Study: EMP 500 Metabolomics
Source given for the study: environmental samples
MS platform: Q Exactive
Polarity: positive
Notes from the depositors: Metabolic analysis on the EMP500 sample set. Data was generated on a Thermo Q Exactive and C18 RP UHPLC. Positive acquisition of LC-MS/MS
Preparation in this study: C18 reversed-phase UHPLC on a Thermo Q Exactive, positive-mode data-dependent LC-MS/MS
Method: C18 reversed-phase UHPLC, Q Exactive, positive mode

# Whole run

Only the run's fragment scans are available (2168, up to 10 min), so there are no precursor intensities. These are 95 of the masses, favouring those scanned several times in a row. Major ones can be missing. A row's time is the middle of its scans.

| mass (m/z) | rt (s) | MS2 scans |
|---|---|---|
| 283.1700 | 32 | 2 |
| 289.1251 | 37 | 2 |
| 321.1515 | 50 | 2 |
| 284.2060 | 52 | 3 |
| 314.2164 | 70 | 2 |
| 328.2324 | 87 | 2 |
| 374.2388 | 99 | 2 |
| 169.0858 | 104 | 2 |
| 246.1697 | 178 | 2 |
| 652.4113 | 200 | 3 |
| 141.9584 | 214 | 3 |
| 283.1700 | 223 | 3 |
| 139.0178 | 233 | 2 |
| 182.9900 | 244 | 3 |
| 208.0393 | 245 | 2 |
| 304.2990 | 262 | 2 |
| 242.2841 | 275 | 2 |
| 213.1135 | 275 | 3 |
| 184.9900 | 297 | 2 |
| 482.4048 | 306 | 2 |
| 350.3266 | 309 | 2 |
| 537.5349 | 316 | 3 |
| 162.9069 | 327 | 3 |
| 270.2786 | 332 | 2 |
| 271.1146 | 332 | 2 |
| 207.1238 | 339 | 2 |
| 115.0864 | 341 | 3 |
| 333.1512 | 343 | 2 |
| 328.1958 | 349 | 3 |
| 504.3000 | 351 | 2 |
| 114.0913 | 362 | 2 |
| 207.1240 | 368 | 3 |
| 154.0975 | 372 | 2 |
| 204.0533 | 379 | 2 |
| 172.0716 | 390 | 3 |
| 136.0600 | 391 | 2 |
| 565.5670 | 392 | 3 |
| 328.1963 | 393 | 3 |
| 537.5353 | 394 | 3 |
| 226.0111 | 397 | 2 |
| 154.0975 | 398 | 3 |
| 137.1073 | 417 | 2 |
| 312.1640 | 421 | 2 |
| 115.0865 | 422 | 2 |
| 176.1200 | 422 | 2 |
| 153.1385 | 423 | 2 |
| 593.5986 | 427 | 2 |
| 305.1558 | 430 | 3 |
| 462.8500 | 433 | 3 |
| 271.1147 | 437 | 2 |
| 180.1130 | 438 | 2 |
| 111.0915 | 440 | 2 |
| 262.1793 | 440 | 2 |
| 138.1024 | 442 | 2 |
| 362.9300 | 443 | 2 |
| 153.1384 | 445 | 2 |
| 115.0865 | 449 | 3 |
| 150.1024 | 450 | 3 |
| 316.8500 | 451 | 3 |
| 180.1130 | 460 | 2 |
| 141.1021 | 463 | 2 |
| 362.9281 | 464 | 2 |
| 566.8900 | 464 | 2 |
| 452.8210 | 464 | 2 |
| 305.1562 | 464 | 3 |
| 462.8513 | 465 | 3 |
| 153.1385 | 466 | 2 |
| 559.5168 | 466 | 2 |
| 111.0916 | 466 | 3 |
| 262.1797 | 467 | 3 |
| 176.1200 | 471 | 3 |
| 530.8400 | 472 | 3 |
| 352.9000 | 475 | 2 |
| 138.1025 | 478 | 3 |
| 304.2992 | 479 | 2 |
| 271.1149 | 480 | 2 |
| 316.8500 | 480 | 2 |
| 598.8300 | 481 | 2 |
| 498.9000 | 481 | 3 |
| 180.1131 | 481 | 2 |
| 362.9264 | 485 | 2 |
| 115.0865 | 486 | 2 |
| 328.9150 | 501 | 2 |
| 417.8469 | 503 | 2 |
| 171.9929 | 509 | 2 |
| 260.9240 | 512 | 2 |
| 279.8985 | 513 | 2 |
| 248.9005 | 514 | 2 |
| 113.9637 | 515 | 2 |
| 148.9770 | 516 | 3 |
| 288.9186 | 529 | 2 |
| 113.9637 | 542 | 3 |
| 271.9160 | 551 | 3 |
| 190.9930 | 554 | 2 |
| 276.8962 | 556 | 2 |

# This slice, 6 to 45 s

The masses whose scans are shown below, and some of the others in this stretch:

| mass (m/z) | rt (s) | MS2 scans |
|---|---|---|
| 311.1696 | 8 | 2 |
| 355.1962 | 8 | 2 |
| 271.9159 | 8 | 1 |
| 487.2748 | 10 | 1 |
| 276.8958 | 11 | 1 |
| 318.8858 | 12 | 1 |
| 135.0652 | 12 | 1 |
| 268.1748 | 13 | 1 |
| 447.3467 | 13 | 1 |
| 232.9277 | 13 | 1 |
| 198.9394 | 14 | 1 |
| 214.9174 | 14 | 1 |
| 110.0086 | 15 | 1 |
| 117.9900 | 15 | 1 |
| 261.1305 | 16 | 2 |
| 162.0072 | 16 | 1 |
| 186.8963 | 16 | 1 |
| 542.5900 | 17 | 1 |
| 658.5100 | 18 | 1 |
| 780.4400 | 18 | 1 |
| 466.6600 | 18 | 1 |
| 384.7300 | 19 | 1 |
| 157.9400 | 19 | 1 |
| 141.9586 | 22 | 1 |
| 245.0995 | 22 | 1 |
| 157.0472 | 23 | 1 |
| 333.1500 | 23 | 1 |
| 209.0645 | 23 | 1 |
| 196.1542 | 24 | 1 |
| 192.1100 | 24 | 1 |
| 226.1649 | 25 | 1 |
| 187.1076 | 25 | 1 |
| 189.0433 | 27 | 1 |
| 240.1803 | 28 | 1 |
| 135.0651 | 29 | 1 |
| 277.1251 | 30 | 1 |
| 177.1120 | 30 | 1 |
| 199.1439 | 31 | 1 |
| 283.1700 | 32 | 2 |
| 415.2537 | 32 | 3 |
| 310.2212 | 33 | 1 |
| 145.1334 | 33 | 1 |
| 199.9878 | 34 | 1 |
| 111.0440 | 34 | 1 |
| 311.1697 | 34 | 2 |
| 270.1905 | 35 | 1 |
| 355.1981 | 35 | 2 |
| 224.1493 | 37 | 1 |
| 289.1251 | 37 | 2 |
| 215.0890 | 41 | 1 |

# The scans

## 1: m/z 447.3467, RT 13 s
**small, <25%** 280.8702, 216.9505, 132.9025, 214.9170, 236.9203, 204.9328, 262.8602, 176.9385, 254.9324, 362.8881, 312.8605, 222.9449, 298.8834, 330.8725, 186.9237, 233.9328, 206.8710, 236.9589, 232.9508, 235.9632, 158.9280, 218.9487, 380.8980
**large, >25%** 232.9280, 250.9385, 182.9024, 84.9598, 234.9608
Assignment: Best ion formula, uncertain: C28H47O4+. Some main peaks are unassigned, so the spectrum may be mixed.

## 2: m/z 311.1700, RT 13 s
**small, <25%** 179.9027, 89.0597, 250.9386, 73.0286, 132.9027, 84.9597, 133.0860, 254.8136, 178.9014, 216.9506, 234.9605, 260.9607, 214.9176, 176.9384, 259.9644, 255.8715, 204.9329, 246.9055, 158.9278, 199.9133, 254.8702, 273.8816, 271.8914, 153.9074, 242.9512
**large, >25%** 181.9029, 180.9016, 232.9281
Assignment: Ion formula C13H27O8+; adduct and structure open. This scan alone may not settle the call. Some main peaks are unassigned, so the spectrum may be mixed.

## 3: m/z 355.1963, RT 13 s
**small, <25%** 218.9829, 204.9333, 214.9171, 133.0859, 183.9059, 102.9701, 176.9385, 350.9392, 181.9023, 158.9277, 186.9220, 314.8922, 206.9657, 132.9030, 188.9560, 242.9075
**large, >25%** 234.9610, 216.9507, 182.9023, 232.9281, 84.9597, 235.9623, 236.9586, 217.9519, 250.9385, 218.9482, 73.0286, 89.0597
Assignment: Best ion formula, uncertain: C15H31O9+. This scan alone may not settle the call. Some main peaks are unassigned, so the spectrum may be mixed.

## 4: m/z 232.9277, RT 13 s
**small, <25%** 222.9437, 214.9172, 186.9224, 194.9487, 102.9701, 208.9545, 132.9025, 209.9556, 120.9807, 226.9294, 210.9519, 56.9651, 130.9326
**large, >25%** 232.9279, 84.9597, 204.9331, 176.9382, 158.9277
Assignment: Likely inorganic or metal-containing ion. Estimated probability 0.80.

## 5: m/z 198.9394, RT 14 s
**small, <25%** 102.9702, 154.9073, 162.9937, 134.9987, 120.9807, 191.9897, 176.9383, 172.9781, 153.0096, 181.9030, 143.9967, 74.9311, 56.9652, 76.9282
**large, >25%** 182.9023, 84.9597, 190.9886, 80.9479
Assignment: Likely inorganic or metal-containing ion. Estimated probability 0.65.

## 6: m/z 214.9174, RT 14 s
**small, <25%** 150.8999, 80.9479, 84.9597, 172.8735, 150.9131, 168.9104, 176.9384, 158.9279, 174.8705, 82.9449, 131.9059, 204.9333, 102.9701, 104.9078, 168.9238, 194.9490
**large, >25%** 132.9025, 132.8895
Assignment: Likely inorganic or metal-containing ion. Estimated probability 0.80.

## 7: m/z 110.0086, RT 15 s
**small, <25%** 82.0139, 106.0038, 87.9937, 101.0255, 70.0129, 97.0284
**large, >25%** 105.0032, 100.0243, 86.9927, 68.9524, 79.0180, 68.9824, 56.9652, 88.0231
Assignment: Likely magnesium adduct ion: MgC3H4NO2+. Estimated probability 0.88.

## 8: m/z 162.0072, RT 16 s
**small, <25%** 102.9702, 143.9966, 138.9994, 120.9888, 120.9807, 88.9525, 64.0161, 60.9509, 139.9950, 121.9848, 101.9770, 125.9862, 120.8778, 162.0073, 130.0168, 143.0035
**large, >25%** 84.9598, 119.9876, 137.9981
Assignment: Likely inorganic or metal-containing ion. Estimated probability 0.80.

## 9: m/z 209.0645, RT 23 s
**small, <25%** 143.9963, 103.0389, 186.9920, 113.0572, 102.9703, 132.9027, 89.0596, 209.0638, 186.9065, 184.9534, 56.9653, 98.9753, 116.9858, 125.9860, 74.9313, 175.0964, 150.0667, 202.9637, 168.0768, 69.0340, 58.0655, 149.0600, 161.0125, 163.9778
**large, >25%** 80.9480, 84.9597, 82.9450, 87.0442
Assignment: Low-mass fragments fit 103.0389 C4H7O3+, 89.0596 C4H9O2+, 87.0442 C4H7O2+. Formula: undetermined. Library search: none.

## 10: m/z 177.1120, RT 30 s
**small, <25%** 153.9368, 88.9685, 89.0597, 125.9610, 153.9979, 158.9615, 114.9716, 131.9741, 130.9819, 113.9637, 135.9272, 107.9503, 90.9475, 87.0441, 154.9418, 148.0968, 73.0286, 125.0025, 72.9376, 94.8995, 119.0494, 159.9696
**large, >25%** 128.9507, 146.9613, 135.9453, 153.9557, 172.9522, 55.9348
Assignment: Likely inorganic or metal-containing ion. Estimated probability 0.80.

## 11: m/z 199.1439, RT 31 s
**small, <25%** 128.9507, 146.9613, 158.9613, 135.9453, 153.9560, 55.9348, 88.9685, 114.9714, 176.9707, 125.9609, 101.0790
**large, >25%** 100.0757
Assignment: Ion formula C10H19N2O2+; adduct and structure open. Estimated probability 0.98.
Fragment ions:
100.0757 C5H10NO+ loss of C5H9NO

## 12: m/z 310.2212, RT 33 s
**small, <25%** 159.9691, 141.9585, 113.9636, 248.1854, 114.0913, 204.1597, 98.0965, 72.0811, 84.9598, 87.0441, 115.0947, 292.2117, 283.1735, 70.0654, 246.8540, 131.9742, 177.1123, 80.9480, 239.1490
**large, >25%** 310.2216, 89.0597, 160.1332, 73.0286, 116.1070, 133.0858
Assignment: Ranked ion formulas (unconfirmed): C14H32NO6+, score 0.80. Assuming C14H32NO6+: peaks explained: 292.2117 C14H30NO5+, 248.1854 C12H26NO4+, 204.1597 C10H22NO3+, 177.1123 C8H17O4+, 160.1332 C8H18NO2+, 116.1070 C6H14NO+, 114.0913 C6H12NO+, 98.0965 C6H12N+, 89.0597 C4H9O2+, 87.0441 C4H7O2+, 73.0286 C3H5O2+, 72.0811 C4H10N+, 70.0654 C4H8N+. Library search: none.

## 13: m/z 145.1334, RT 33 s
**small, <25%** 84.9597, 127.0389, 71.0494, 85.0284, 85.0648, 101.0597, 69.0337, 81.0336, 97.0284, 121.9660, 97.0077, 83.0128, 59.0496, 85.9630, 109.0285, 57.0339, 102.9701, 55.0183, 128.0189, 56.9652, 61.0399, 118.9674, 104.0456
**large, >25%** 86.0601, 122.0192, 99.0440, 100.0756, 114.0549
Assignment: Likely formula C7H16N2O ([M+H]+, ion C7H17N2O+). Some main peaks are unassigned, so the spectrum may be mixed.

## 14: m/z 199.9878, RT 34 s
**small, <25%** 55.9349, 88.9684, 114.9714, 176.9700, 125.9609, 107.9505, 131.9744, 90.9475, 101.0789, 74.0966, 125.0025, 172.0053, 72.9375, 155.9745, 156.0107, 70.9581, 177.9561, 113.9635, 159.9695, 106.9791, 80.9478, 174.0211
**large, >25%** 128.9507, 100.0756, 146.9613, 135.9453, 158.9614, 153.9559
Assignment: Likely inorganic or metal-containing ion. Estimated probability 0.80.

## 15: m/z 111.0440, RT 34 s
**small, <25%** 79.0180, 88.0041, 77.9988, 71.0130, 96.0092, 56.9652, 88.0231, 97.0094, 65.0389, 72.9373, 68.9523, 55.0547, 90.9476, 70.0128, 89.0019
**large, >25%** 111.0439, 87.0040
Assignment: Ion formula C6H7O2+; adduct and structure open. This scan alone may not settle the call.

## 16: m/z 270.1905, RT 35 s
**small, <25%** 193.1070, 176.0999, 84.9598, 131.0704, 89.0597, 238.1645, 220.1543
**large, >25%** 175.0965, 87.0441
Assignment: Best ion formula, uncertain: C11H28NO6+. Estimated probability 0.50.
Fragment ions:
87.0441 C4H7O2+
131.0704 C6H11O3+
175.0965 C8H15O4+
193.1070 C8H17O5+

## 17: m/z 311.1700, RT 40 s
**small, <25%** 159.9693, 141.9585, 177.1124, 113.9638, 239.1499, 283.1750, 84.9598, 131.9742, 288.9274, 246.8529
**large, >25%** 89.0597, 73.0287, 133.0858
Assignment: Likely formula C13H26O8 ([M+H]+, ion C13H27O8+). Estimated probability 0.97. Likely class: Carboxylic acids and derivatives.
Chance of each structure for C13H26O8 [M+H]+:
O=COCCOCCOCCOCCOCCOCCO, p=57%
O=C(O)CCOCCOCCOCCOCCOCCO, p=3%
none of these, p=40%
Fragment ions:
73.0287 C3H5O2+
89.0597 C4H9O2+
177.1124 C8H17O4+
239.1499 C10H23O6+ loss of C3H4O2
283.1750 C12H27O7+ loss of CO

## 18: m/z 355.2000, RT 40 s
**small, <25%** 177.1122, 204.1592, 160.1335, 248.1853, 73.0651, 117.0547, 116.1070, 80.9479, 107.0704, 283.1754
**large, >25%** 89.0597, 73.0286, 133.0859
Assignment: Low-mass fragments fit 160.1335 C8H18NO2+, 89.0597 C4H9O2+, 73.0286 C3H5O2+. Commonly read as 89.0597 (polyethylene glycol unit), though other structures fit. Formula: undetermined. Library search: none.

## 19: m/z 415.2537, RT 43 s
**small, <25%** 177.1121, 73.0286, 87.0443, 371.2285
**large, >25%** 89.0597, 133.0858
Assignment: Level 3: C18H38O10 | [M+H]+ | Nonaethylene glycol or isomer | OCCOCCOCCOCCOCCOCCOCCOCCOCCO. (Organic oxygen compounds > Organooxygen compounds).
Fragment ions:
87.0443 C4H7O2+
89.0597 C4H9O2+
177.1121 C8H17O4+
371.2285 C16H35O9+ loss of C2H4O

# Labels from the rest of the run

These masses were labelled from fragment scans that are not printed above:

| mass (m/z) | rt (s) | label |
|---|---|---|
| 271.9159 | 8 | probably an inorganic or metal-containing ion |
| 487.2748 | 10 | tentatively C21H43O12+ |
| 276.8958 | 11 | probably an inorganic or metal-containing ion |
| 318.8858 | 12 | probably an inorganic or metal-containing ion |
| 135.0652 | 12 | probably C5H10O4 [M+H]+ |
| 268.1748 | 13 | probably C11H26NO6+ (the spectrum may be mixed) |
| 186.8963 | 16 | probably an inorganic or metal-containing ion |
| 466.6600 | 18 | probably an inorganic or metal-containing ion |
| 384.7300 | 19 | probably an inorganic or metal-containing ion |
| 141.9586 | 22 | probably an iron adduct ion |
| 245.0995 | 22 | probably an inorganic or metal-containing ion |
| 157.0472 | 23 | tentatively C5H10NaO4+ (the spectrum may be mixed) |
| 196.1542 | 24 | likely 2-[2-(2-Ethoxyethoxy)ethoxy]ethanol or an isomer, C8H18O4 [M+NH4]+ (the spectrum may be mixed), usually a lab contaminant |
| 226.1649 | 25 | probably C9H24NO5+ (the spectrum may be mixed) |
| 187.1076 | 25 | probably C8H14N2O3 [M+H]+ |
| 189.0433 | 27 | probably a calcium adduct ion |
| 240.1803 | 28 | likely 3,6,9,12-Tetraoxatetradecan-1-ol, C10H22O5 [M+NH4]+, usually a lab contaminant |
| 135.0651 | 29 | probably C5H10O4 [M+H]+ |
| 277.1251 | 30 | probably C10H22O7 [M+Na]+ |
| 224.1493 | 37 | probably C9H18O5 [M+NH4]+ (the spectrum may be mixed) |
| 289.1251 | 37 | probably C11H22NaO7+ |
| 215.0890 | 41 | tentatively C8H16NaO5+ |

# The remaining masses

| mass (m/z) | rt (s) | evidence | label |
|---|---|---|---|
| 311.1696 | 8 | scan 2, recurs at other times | probably C13H27O8+ (the spectrum may be mixed) (perhaps background, or a peak's tail) |
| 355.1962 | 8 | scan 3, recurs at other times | tentatively C15H31O9+ (the spectrum may be mixed) (perhaps background, or a peak's tail) |
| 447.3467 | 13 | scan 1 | tentatively C28H47O4+ (the spectrum may be mixed) |
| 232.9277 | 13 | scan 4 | probably an inorganic or metal-containing ion |
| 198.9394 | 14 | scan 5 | probably an inorganic or metal-containing ion |
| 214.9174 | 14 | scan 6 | probably an inorganic or metal-containing ion |
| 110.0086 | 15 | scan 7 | probably a magnesium adduct ion |
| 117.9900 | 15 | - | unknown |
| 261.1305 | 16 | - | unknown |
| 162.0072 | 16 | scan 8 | probably an inorganic or metal-containing ion |
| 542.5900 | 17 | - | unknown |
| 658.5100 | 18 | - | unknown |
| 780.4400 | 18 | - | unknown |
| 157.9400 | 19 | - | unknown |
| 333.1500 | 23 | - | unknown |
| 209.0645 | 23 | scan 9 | unknown |
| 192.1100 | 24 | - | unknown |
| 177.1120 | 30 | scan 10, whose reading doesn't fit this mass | unknown |
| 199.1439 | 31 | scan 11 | C10H19N2O2+ |
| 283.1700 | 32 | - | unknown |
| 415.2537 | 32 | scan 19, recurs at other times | tentatively Nonaethylene glycol or an isomer, C18H38O10 [M+H]+, usually a lab contaminant (perhaps background, or a peak's tail) |
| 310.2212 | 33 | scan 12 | unknown |
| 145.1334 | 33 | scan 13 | probably C7H16N2O [M+H]+ (the spectrum may be mixed) |
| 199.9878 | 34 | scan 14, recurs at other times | probably an inorganic or metal-containing ion (perhaps background, or a peak's tail) |
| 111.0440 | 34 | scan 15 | probably C6H7O2+ |
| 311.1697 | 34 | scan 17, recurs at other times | probably C13H26O8 [M+H]+ (perhaps background, or a peak's tail) |
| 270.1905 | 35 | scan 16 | tentatively C11H28NO6+ |
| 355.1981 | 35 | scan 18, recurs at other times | unknown (perhaps background, or a peak's tail) |